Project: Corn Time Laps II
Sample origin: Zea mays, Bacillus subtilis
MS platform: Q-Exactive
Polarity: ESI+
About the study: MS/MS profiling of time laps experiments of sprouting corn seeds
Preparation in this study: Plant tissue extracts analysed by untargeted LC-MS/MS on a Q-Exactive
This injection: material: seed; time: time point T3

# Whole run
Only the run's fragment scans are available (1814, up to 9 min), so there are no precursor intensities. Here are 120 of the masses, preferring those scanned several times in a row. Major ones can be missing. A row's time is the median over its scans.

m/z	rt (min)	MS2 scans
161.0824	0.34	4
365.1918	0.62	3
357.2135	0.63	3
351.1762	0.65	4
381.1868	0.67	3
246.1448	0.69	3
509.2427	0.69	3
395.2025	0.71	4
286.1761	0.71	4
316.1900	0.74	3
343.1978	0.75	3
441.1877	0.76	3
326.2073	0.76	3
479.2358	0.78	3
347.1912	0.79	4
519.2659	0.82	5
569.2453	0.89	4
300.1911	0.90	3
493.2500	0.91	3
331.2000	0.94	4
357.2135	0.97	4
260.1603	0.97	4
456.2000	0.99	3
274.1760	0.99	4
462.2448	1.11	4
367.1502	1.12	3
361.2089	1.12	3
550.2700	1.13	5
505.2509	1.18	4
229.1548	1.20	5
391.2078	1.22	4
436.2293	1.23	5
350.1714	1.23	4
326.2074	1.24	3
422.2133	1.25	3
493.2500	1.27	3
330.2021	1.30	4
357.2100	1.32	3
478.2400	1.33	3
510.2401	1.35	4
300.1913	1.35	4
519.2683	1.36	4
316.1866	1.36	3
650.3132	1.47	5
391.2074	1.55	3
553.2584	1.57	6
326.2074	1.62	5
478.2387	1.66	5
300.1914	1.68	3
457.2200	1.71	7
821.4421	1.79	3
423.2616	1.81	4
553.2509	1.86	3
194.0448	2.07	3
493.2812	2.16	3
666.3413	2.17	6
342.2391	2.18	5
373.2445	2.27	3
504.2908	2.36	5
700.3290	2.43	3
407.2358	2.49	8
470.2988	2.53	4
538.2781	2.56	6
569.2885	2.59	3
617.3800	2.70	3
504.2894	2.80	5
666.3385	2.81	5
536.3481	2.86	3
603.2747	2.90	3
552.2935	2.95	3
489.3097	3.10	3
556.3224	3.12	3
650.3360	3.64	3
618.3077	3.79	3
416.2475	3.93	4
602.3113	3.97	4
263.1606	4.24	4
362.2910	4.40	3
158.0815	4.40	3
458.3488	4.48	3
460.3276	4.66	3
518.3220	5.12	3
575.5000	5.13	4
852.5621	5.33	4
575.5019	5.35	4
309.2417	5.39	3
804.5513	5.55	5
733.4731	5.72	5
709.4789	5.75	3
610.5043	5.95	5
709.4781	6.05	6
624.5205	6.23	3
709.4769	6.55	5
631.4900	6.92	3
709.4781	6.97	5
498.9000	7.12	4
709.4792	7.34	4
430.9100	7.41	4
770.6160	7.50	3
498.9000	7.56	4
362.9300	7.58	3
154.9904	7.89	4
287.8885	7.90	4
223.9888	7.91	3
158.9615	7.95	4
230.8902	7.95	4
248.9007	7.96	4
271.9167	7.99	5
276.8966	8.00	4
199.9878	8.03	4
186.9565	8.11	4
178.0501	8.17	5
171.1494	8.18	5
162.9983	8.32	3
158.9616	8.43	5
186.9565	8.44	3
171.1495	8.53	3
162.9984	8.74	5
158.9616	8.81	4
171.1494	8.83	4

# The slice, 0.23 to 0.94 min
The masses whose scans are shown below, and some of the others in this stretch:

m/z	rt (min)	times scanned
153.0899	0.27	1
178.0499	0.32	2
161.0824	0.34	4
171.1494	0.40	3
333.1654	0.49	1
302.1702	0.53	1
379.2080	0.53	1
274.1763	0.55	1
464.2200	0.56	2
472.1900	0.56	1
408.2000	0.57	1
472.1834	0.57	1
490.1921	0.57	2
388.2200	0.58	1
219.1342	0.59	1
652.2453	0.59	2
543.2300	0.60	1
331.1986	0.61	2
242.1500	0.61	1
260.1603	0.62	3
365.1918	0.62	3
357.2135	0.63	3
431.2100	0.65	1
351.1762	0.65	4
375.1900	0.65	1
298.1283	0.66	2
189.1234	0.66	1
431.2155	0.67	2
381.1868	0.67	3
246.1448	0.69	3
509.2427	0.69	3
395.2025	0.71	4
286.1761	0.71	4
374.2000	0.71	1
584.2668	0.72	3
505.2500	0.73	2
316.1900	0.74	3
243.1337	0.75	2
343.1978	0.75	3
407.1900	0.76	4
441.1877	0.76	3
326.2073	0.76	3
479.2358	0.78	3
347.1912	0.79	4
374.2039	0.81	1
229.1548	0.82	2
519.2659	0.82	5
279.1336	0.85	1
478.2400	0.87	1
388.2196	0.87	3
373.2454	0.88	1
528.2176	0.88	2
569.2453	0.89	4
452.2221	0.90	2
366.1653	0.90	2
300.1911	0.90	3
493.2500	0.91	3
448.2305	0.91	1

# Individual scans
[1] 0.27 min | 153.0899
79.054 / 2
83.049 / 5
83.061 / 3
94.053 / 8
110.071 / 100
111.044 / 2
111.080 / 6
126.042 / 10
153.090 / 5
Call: Likely formula C9H12O2 ([M+H]+, ion C9H13O2+).

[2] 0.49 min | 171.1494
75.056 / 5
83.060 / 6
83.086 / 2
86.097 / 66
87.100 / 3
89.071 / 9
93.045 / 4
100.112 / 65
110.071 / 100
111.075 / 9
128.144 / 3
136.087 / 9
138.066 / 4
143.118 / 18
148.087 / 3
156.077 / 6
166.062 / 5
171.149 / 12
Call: Best ion formula, uncertain: C9H19N2O+. Confidence 0.66.
Annotated peaks:
- 75.056 C2H7N2O+ (loss of C7H12)
- 83.060 C4H7N2+ (loss of C5H12O)
- 86.097 C5H12N+ (loss of C4H7NO)
- 89.071 C3H9N2O+ (loss of C6H10)
- 100.112 C6H14N+ (loss of C3H5NO)
- 143.118 C7H15N2O+ (loss of C2H4)
- 171.149 C9H19N2O+ (precursor)

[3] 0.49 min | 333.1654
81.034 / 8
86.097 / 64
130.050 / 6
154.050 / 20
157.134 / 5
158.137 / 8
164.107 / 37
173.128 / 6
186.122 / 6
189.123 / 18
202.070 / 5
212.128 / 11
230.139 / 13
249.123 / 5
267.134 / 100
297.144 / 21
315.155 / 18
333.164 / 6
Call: Ion formula C14H25N2O7+; adduct and structure open. Confidence 0.99. Class: Carboxylic acids and derivatives.
Annotated peaks:
- 81.034 C5H5O+
- 86.097 C5H12N+
- 130.050 C5H8NO3+
- 154.050 C7H8NO3+
- 157.134 C8H17N2O+
- 164.107 C10H14NO+
- 173.128 C8H17N2O2+
- 189.123 C8H17N2O3+
- 202.070 C8H12NO5+
- 212.128 C11H18NO3+
- 230.139 C11H20NO4+
- 249.123 C13H17N2O3+
- 267.134 C13H19N2O4+
- 297.144 C14H21N2O5+ (loss of 2 H2O)
- 315.155 C14H23N2O6+ (loss of H2O)
- 333.164 C14H25N2O7+ (precursor)

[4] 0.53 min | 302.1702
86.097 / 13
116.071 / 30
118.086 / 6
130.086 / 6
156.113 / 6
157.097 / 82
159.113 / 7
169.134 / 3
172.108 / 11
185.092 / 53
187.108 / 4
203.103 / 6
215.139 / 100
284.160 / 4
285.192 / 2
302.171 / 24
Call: [M+H]+ of C13H23N3O5; a weak lead is Ser-Pro-Val, CC(C)C(NC(=O)C1CCCN1C(=O)C(N)CO)C(=O)O or something close to it. Confidence 0.68.
Annotated peaks:
- 86.097 C5H12N+
- 116.071 C5H10NO2+
- 118.086 C5H12NO2+
- 130.086 C6H12NO2+
- 156.113 C7H14N3O+
- 157.097 C7H13N2O2+
- 159.113 C7H15N2O2+
- 172.108 C7H14N3O2+
- 185.092 C8H13N2O3+
- 203.103 C8H15N2O4+ (loss of C5H9NO)
- 215.139 C10H19N2O3+ (loss of C3H5NO2)
- 284.160 C13H22N3O4+ (loss of H2O)
- 302.171 C13H24N3O5+ (precursor)

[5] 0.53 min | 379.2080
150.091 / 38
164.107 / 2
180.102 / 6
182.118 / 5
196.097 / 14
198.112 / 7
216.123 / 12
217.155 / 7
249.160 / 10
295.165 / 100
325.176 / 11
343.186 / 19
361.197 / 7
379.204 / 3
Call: Likely formula C16H30N2O8 ([M+H]+, ion C16H31N2O8+). Confidence 0.99.
Structure candidates for C16H30N2O8 [M+H]+, most likely first:
- CC(C)C(NC(=O)C(NCC(=O)C(O)C(O)C(O)CO)C(C)C)C(=O)O (in silico), p=0.15
- CC(C)C(NC(=O)C(NCC1(O)OCC(O)C(O)C1O)C(C)C)C(=O)O (in silico), p=0.04
- other, p=0.81
Annotated peaks:
- 150.091 C9H12NO+
- 180.102 C10H14NO2+
- 182.118 C10H16NO2+
- 196.097 C10H14NO3+
- 198.112 C10H16NO3+
- 216.123 C10H18NO4+
- 217.155 C10H21N2O3+
- 249.160 C14H21N2O2+
- 295.165 C15H23N2O4+
- 325.176 C16H25N2O5+ (loss of 3 H2O)
- 343.186 C16H27N2O6+ (loss of 2 H2O)
- 361.197 C16H29N2O7+ (loss of H2O)
- 379.204 C16H31N2O8+ (precursor)

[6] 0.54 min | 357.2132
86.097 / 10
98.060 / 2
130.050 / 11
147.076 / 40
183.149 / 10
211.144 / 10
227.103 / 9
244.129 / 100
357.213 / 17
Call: [M+H]+ of C16H28N4O5; a weak lead is Ile-Pro-Gln, CCC(C)C(N)C(=O)N1CCCC1C(=O)NC(CCC(N)=O)C(=O)O or something close to it. Confidence 0.53.
Structure candidates for C16H28N4O5 [M+H]+, most likely first:
- Ile-Pro-Gln, CCC(C)C(N)C(=O)N1CCCC1C(=O)NC(CCC(N)=O)C(=O)O, p=0.38
- Leu-Pro-Gln, CC(C)CC(N)C(=O)N1CCCC1C(=O)NC(CCC(N)=O)C(=O)O, p=0.20
- other, p=0.42
Annotated peaks:
- 86.097 C5H12N+
- 130.050 C5H8NO3+
- 147.076 C5H11N2O3+
- 183.149 C10H19N2O+
- 211.144 C11H19N2O2+
- 227.103 C10H15N2O4+
- 244.129 C10H18N3O4+
- 357.213 C16H29N4O5+ (precursor)

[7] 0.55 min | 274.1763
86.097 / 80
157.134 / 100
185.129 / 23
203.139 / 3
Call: Likely formula C12H23N3O4 ([M+H]+, ion C12H24N3O4+). Confidence 0.99. Class: Polypeptides.
Structure candidates for C12H23N3O4 [M+H]+, most likely first:
- Ile-Ala-Ala, CCC(C)C(N)C(=O)NC(C)C(=O)NC(C)C(=O)O, p=0.13
- Leu-Ala-Ala, CC(C)CC(N)C(=O)NC(C)C(=O)NC(C)C(=O)O, p=0.07
- Ala-Ile-Ala, CCC(C)C(NC(=O)C(C)N)C(=O)NC(C)C(=O)O, p=0.05
- Ala-Leu-Ala, CC(C)CC(NC(=O)C(C)N)C(=O)NC(C)C(=O)O, p=0.03
- other, p=0.72
Annotated peaks:
- 86.097 C5H12N+
- 157.134 C8H17N2O+
- 185.129 C9H17N2O2+ (loss of C3H7NO2)

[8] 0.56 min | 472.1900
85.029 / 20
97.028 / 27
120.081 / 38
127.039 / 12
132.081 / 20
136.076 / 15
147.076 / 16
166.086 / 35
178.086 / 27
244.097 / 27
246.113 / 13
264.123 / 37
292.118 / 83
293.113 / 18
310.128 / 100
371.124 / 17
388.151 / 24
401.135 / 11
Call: By mass alone: 147.076 C5H11N2O3+, 132.081 C9H10N+, 120.081 C8H10N+, 85.029 C4H5O2+. Ranked ion formulas (unconfirmed): C20H30N3O10+ 0.14. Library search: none.

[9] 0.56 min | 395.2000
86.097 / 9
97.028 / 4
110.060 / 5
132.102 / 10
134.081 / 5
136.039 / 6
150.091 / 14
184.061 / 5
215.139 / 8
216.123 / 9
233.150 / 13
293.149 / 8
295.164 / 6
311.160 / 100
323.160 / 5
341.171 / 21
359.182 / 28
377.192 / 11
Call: Likely formula C16H30N2O9 ([M+H]+, ion C16H31N2O9+). Confidence 0.86. Class: Carboxylic acids and derivatives.
Annotated peaks:
- 86.097 C5H12N+
- 97.028 C5H5O2+
- 110.060 C6H8NO+
- 132.102 C6H14NO2+
- 134.081 C5H12NO3+
- 136.039 C7H6NO2+
- 150.091 C9H12NO+
- 184.061 C8H10NO4+
- 215.139 C10H19N2O3+
- 216.123 C10H18NO4+
- 233.150 C10H21N2O4+
- 293.149 C15H21N2O4+
- 295.164 C15H23N2O4+
- 311.160 C15H23N2O5+
- 323.160 C16H23N2O5+
- 341.171 C16H25N2O6+ (loss of 3 H2O)
- 359.182 C16H27N2O7+ (loss of 2 H2O)
- 377.192 C16H29N2O8+ (loss of H2O)

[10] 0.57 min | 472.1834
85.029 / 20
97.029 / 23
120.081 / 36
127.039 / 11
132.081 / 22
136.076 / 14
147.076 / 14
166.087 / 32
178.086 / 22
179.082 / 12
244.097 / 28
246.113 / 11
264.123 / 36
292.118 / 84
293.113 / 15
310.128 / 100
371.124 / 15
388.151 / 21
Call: Best ion formula, uncertain: C21H30NO11+. Confidence 0.51.
Annotated peaks:
- 85.029 C4H5O2+
- 97.029 C5H5O2+
- 120.081 C8H10N+
- 127.039 C6H7O3+
- 132.081 C9H10N+
- 136.076 C8H10NO+
- 166.087 C9H12NO2+
- 178.086 C10H12NO2+
- 244.097 C14H14NO3+
- 246.113 C14H16NO3+
- 264.123 C14H18NO4+
- 292.118 C15H18NO5+
- 310.128 C15H20NO6+

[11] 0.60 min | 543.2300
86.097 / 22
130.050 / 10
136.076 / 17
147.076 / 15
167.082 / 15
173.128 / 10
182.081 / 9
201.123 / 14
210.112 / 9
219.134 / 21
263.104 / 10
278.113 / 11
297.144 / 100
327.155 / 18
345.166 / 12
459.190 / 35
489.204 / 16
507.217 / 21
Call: By mass alone: 147.076 C5H11N2O3+, 130.050 C5H8NO3+, 86.097 C5H12N+. Formula: undetermined. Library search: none.

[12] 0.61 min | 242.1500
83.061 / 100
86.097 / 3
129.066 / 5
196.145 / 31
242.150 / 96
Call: Likely formula C11H19N3O3 ([M+H]+, ion C11H20N3O3+). Confidence 0.88.
Structure candidates for C11H19N3O3 [M+H]+, most likely first:
- CCC(C)C(NC(=O)C1CCC(N)=N1)C(=O)O (in silico), p=0.10
- CC(C)CC(NC(=O)C1CCC(N)=N1)C(=O)O (in silico), p=0.09
- other, p=0.81
Annotated peaks:
- 83.061 C4H7N2+
- 129.066 C5H9N2O2+
- 196.145 C10H18N3O+ (loss of CH2O2)
- 242.150 C11H20N3O3+ (precursor)

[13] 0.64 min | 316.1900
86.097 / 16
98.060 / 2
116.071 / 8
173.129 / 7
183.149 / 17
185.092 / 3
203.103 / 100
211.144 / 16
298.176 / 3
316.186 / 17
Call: By mass alone: 116.071 C5H10NO2+, 86.097 C5H12N+. Formula: undetermined. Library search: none.

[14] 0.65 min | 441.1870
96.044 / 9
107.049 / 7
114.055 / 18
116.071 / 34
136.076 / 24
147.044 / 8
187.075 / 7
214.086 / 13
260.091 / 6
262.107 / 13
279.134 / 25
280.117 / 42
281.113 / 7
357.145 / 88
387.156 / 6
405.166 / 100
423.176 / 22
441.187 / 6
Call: Likely formula C20H28N2O9 ([M+H]+, ion C20H29N2O9+). Confidence 0.81.
Structure candidates for C20H28N2O9 [M+H]+, most likely first:
- O=C(CNC(Cc1ccc(O)cc1)C(=O)N1CCCC1C(=O)O)C(O)C(O)C(O)CO (in silico), p=0.09
- O=C(O)C1CCCN1C(=O)C(Cc1ccc(O)cc1)NCC1(O)OC(CO)C(O)C1O (in silico), p=0.05
- other, p=0.86
Annotated peaks:
- 96.044 C5H6NO+
- 107.049 C7H7O+
- 114.055 C5H8NO2+
- 116.071 C5H10NO2+
- 136.076 C8H10NO+
- 147.044 C9H7O2+
- 187.075 C12H11O2+
- 214.086 C13H12NO2+
- 260.091 C14H14NO4+
- 262.107 C14H16NO4+
- 279.134 C14H19N2O4+
- 280.117 C14H18NO5+
- 281.113 C13H17N2O5+
- 357.145 C19H21N2O5+
- 387.156 C20H23N2O6+ (loss of 3 H2O)
- 405.166 C20H25N2O7+ (loss of 2 H2O)
- 423.176 C20H27N2O8+ (loss of H2O)
- 441.187 C20H29N2O9+ (precursor)

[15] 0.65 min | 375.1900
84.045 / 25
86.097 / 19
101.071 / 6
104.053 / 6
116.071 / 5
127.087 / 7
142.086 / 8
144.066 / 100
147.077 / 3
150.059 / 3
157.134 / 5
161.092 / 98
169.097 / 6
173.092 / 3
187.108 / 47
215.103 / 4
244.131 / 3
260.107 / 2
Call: Likely formula C15H26N4O7 ([M+H]+, ion C15H27N4O7+). Confidence 0.99.
Annotated peaks:
- 84.045 C4H6NO+
- 86.097 C5H12N+
- 101.071 C4H9N2O+
- 116.071 C5H10NO2+
- 127.087 C6H11N2O+
- 142.086 C7H12NO2+
- 144.066 C6H10NO3+
- 157.134 C8H17N2O+
- 161.092 C6H13N2O3+
- 169.097 C8H13N2O2+
- 187.108 C8H15N2O3+
- 215.103 C9H15N2O4+

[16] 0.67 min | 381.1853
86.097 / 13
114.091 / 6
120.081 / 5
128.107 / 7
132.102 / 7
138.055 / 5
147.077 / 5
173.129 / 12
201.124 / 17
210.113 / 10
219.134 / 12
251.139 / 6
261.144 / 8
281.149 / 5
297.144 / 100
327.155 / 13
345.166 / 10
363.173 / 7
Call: Likely formula C15H28N2O9 ([M+H]+, ion C15H29N2O9+). This scan alone may not settle the call. Confidence 0.75.
Annotated peaks:
- 86.097 C5H12N+
- 114.091 C6H12NO+
- 120.081 C8H10N+
- 128.107 C7H14NO+
- 132.102 C6H14NO2+
- 138.055 C7H8NO2+
- 147.077 C5H11N2O3+
- 173.129 C8H17N2O2+
- 201.124 C9H17N2O3+
- 219.134 C9H19N2O4+
- 251.139 C13H19N2O3+
- 261.144 C11H21N2O5+
- 281.149 C14H21N2O4+
- 297.144 C14H21N2O5+
- 327.155 C15H23N2O6+ (loss of 3 H2O)
- 345.166 C15H25N2O7+ (loss of 2 H2O)

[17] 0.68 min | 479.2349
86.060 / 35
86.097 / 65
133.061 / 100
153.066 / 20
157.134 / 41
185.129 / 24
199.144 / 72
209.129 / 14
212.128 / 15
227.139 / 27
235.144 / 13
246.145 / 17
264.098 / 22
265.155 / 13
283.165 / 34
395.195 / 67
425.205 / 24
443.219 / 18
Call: Neutral losses: 3 H2O to 425.205. By mass alone: 86.097 C5H12N+, 86.060 C4H8NO+. Ranked ion formulas (unconfirmed): C19H35N4O10+ 0.09. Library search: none.

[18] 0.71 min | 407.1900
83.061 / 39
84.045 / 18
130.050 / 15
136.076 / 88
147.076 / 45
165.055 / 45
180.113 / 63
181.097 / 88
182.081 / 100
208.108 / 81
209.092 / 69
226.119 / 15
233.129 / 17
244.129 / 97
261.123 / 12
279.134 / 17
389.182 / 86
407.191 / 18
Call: [M+H]+ of C19H26N4O6; a weak lead is Gln-Pro-Tyr, NC(=O)CCC(N)C(=O)N1CCCC1C(=O)NC(Cc1ccc(O)cc1)C(=O)O or something close to it. Confidence 0.66.
Annotated peaks:
- 83.061 C4H7N2+
- 84.045 C4H6NO+
- 130.050 C5H8NO3+
- 136.076 C8H10NO+
- 147.076 C5H11N2O3+
- 165.055 C9H9O3+
- 180.113 C9H14N3O+
- 181.097 C9H13N2O2+
- 182.081 C9H12NO3+
- 208.108 C10H14N3O2+
- 209.092 C10H13N2O3+
- 226.119 C10H16N3O3+
- 233.129 C13H17N2O2+
- 244.129 C10H18N3O4+
- 261.123 C14H17N2O3+
- 279.134 C14H19N2O4+
- 389.182 C19H25N4O5+ (loss of H2O)
- 407.191 C19H27N4O6+ (precursor)

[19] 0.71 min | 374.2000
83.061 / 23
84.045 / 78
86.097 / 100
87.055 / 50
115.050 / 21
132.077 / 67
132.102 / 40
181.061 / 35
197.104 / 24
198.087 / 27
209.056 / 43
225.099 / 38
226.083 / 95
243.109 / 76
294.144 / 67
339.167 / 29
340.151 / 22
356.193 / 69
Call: Best ion formula, uncertain: C15H28N5O6+. Confidence 0.79.
Annotated peaks:
- 83.061 C4H7N2+
- 84.045 C4H6NO+
- 86.097 C5H12N+
- 87.055 C3H7N2O+
- 115.050 C4H7N2O2+
- 132.077 C4H10N3O2+
- 132.102 C6H14NO2+
- 181.061 C8H9N2O3+
- 197.104 C8H13N4O2+
- 198.087 C8H12N3O3+
- 225.099 C9H13N4O3+
- 226.083 C9H12N3O4+
- 243.109 C9H15N4O4+
- 294.144 C14H20N3O4+
- 339.167 C15H23N4O5+ (loss of H2O + NH3)
- 356.193 C15H26N5O5+ (loss of H2O)

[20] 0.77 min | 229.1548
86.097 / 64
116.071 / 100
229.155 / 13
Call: Ion formula C11H21N2O3+; adduct and structure open. Confidence 1.00. Class: Carboxylic acids and derivatives. May be an in-source fragment.
Annotated peaks:
- 86.097 C5H12N+
- 116.071 C5H10NO2+
- 229.155 C11H21N2O3+ (precursor)

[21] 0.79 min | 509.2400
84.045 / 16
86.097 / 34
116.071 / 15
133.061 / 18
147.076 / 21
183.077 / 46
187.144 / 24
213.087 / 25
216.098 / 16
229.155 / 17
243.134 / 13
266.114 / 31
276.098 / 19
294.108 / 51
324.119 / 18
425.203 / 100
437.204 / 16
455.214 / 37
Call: By mass alone: 147.076 C5H11N2O3+, 116.071 C5H10NO2+, 86.097 C5H12N+, 84.045 C4H6NO+. Formula: undetermined. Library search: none.

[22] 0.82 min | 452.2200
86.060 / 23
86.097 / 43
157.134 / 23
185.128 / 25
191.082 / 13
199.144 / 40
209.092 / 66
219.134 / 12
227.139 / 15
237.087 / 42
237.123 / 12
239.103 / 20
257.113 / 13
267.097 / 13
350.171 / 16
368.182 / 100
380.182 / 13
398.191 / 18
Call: By mass alone: 86.097 C5H12N+, 86.060 C4H8NO+. Formula: undetermined. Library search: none.

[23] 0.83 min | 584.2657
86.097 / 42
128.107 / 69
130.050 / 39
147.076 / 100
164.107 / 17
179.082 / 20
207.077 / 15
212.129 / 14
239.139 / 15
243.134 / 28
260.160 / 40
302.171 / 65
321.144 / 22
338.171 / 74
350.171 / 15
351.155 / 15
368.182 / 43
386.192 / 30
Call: Neutral losses: C12H20O10 to 260.160. By mass alone: 147.076 C5H11N2O3+, 130.050 C5H8NO3+, 86.097 C5H12N+. Ranked ion formulas (unconfirmed): C23H42N3O14+ 0.16. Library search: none.

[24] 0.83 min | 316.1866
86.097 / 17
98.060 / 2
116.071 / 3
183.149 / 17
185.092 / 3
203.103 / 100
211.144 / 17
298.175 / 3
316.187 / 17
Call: [M+H]+ of C14H25N3O5; a weak lead is Ile-Pro-Ser, CCC(C)C(N)C(=O)N1CCCC1C(=O)NC(CO)C(=O)O or something close to it. Confidence 0.52.
Structure candidates for C14H25N3O5 [M+H]+, most likely first:
- Ile-Pro-Ser, CCC(C)C(N)C(=O)N1CCCC1C(=O)NC(CO)C(=O)O, p=0.25
- Leu-Pro-Ser, CC(C)CC(N)C(=O)N1CCCC1C(=O)NC(CO)C(=O)O, p=0.20
- other, p=0.55
Annotated peaks:
- 86.097 C5H12N+
- 183.149 C10H19N2O+
- 203.103 C8H15N2O4+
- 211.144 C11H19N2O2+
- 316.187 C14H26N3O5+ (precursor)

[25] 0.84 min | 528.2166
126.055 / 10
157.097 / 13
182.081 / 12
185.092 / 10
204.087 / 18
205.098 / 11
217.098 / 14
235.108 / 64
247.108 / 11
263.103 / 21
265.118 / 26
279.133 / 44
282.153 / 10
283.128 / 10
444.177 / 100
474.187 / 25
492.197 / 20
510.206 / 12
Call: Neutral losses: H2O to 510.206, 2 H2O to 492.197, 3 H2O to 474.187. Ranked ion formulas (unconfirmed): C27H34N3O6S+ 0.20. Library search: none.

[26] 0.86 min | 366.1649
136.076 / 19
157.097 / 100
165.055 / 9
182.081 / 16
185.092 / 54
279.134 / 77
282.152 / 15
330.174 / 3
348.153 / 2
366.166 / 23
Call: [M+H]+ of C17H23N3O6; a weak lead is Ser-Pro-Tyr, NC(CO)C(=O)N1CCCC1C(=O)NC(Cc1ccc(O)cc1)C(=O)O or something close to it. Confidence 0.67.
Annotated peaks:
- 136.076 C8H10NO+
- 157.097 C7H13N2O2+
- 165.055 C9H9O3+
- 182.081 C9H12NO3+
- 185.092 C8H13N2O3+
- 279.134 C14H19N2O4+ (loss of C3H5NO2)
- 366.166 C17H24N3O6+ (precursor)

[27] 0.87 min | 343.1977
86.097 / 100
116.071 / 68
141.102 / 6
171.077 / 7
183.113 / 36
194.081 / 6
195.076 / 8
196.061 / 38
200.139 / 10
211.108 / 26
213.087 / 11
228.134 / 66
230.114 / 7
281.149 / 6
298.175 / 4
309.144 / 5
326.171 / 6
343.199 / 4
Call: [M+H]+ of C15H26N4O5; a weak lead is Leu-Asn-Pro, CC(C)CC(N)C(=O)NC(CC(N)=O)C(=O)N1CCCC1C(=O)O or something close to it. Confidence 0.54. Class: Polypeptides.
Annotated peaks:
- 86.097 C5H12N+
- 116.071 C5H10NO2+
- 141.102 C7H13N2O+
- 171.077 C7H11N2O3+
- 183.113 C9H15N2O2+
- 194.081 C10H12NO3+
- 195.076 C9H11N2O3+
- 196.061 C9H10NO4+
- 200.139 C9H18N3O2+
- 211.108 C10H15N2O3+
- 213.087 C9H13N2O4+
- 228.134 C10H18N3O3+
- 230.114 C9H16N3O4+
- 281.149 C14H21N2O4+ (loss of CH6N2O)
- 326.171 C15H24N3O5+ (loss of NH3)
- 343.199 C15H27N4O5+ (precursor)

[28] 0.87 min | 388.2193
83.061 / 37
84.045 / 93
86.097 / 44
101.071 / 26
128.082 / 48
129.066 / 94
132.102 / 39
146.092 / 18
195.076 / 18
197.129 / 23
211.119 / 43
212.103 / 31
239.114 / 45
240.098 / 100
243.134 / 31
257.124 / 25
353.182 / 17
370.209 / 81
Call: Likely formula C16H29N5O6 ([M+H]+, ion C16H30N5O6+). Confidence 1.00.
Structure candidates for C16H29N5O6 [M+H]+, most likely first:
- Gln-Gln-Leu, CC(C)CC(NC(=O)C(CCC(N)=O)NC(=O)C(N)CCC(N)=O)C(=O)O, p=0.28
- Gln-Gln-Ile, CCC(C)C(NC(=O)C(CCC(N)=O)NC(=O)C(N)CCC(N)=O)C(=O)O, p=0.15
- other, p=0.57
Annotated peaks:
- 83.061 C4H7N2+
- 84.045 C4H6NO+
- 86.097 C5H12N+
- 101.071 C4H9N2O+
- 128.082 C5H10N3O+
- 129.066 C5H9N2O2+
- 132.102 C6H14NO2+
- 146.092 C5H12N3O2+
- 195.076 C9H11N2O3+
- 197.129 C10H17N2O2+
- 211.119 C9H15N4O2+
- 212.103 C9H14N3O3+
- 239.114 C10H15N4O3+
- 240.098 C10H14N3O4+
- 243.134 C11H19N2O4+
- 257.124 C10H17N4O4+
- 353.182 C16H25N4O5+ (loss of H2O + NH3)
- 370.209 C16H28N5O5+ (loss of H2O)

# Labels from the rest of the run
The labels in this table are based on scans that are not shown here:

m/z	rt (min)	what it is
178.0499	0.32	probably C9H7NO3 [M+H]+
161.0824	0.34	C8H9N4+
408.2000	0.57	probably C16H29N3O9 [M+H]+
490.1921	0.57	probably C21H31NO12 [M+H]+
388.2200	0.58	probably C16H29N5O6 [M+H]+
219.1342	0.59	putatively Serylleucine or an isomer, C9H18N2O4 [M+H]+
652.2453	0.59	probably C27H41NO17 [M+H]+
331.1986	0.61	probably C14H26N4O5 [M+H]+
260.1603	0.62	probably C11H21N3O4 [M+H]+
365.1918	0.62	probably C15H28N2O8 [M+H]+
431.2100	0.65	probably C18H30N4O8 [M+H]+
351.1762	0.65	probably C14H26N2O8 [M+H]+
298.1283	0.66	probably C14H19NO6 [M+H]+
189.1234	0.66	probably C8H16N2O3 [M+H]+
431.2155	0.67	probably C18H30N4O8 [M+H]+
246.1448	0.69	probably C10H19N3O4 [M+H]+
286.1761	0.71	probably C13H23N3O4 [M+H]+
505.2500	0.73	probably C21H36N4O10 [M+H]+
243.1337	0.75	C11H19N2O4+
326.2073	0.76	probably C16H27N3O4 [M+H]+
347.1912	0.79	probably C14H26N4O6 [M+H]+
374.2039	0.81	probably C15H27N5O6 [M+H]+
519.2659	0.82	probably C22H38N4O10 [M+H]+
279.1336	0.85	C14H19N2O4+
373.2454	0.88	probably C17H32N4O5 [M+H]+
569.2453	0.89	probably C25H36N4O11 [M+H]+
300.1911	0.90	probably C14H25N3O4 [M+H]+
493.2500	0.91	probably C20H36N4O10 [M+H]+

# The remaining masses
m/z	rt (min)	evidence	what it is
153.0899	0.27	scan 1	probably C9H12O2 [M+H]+
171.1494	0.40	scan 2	tentatively C9H19N2O+
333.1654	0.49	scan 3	C14H25N2O7+
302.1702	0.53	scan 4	tentatively Ser-Pro-Val or an isomer, C13H23N3O5 [M+H]+
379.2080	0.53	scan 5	probably C16H30N2O8 [M+H]+
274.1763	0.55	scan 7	probably C12H23N3O4 [M+H]+
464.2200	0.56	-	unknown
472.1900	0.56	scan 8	unknown
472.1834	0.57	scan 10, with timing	probably [M+H-H2O]+ of the molecule that gives 490.1921 (C21H31NO12)
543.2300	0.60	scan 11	unknown
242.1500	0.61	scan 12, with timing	probably [M+H-H2O]+ of the molecule that gives 260.1603 (C11H21N3O4)
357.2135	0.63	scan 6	tentatively Ile-Pro-Gln or an isomer, C16H28N4O5 [M+H]+
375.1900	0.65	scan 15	probably C15H26N4O7 [M+H]+
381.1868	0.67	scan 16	probably C15H28N2O9 [M+H]+
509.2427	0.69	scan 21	unknown
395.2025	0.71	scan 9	probably C16H30N2O9 [M+H]+
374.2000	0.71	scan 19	tentatively C15H28N5O6+
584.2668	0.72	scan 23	unknown
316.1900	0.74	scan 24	tentatively Ile-Pro-Ser or an isomer, C14H25N3O5 [M+H]+
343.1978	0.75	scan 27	tentatively Leu-Asn-Pro or an isomer, C15H26N4O5 [M+H]+
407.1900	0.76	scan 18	tentatively Gln-Pro-Tyr or an isomer, C19H26N4O6 [M+H]+
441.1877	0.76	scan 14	probably C20H28N2O9 [M+H]+
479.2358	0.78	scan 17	unknown
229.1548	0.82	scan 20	C11H21N2O3+
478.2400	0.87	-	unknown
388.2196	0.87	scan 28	probably C16H29N5O6 [M+H]+
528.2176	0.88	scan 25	unknown
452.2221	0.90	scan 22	unknown
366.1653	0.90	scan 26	tentatively Ser-Pro-Tyr or an isomer, C17H23N3O6 [M+H]+
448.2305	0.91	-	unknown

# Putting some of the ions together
- At 0.57 min, 2 masses probably come from one molecule, C21H31NO12: 490.1921 [M+H]+ and 472.1834 [M+H-H2O]+.
- At 0.62 min, 2 masses probably come from one molecule, C11H21N3O4: 260.1603 [M+H]+ and 242.1500 [M+H-H2O]+.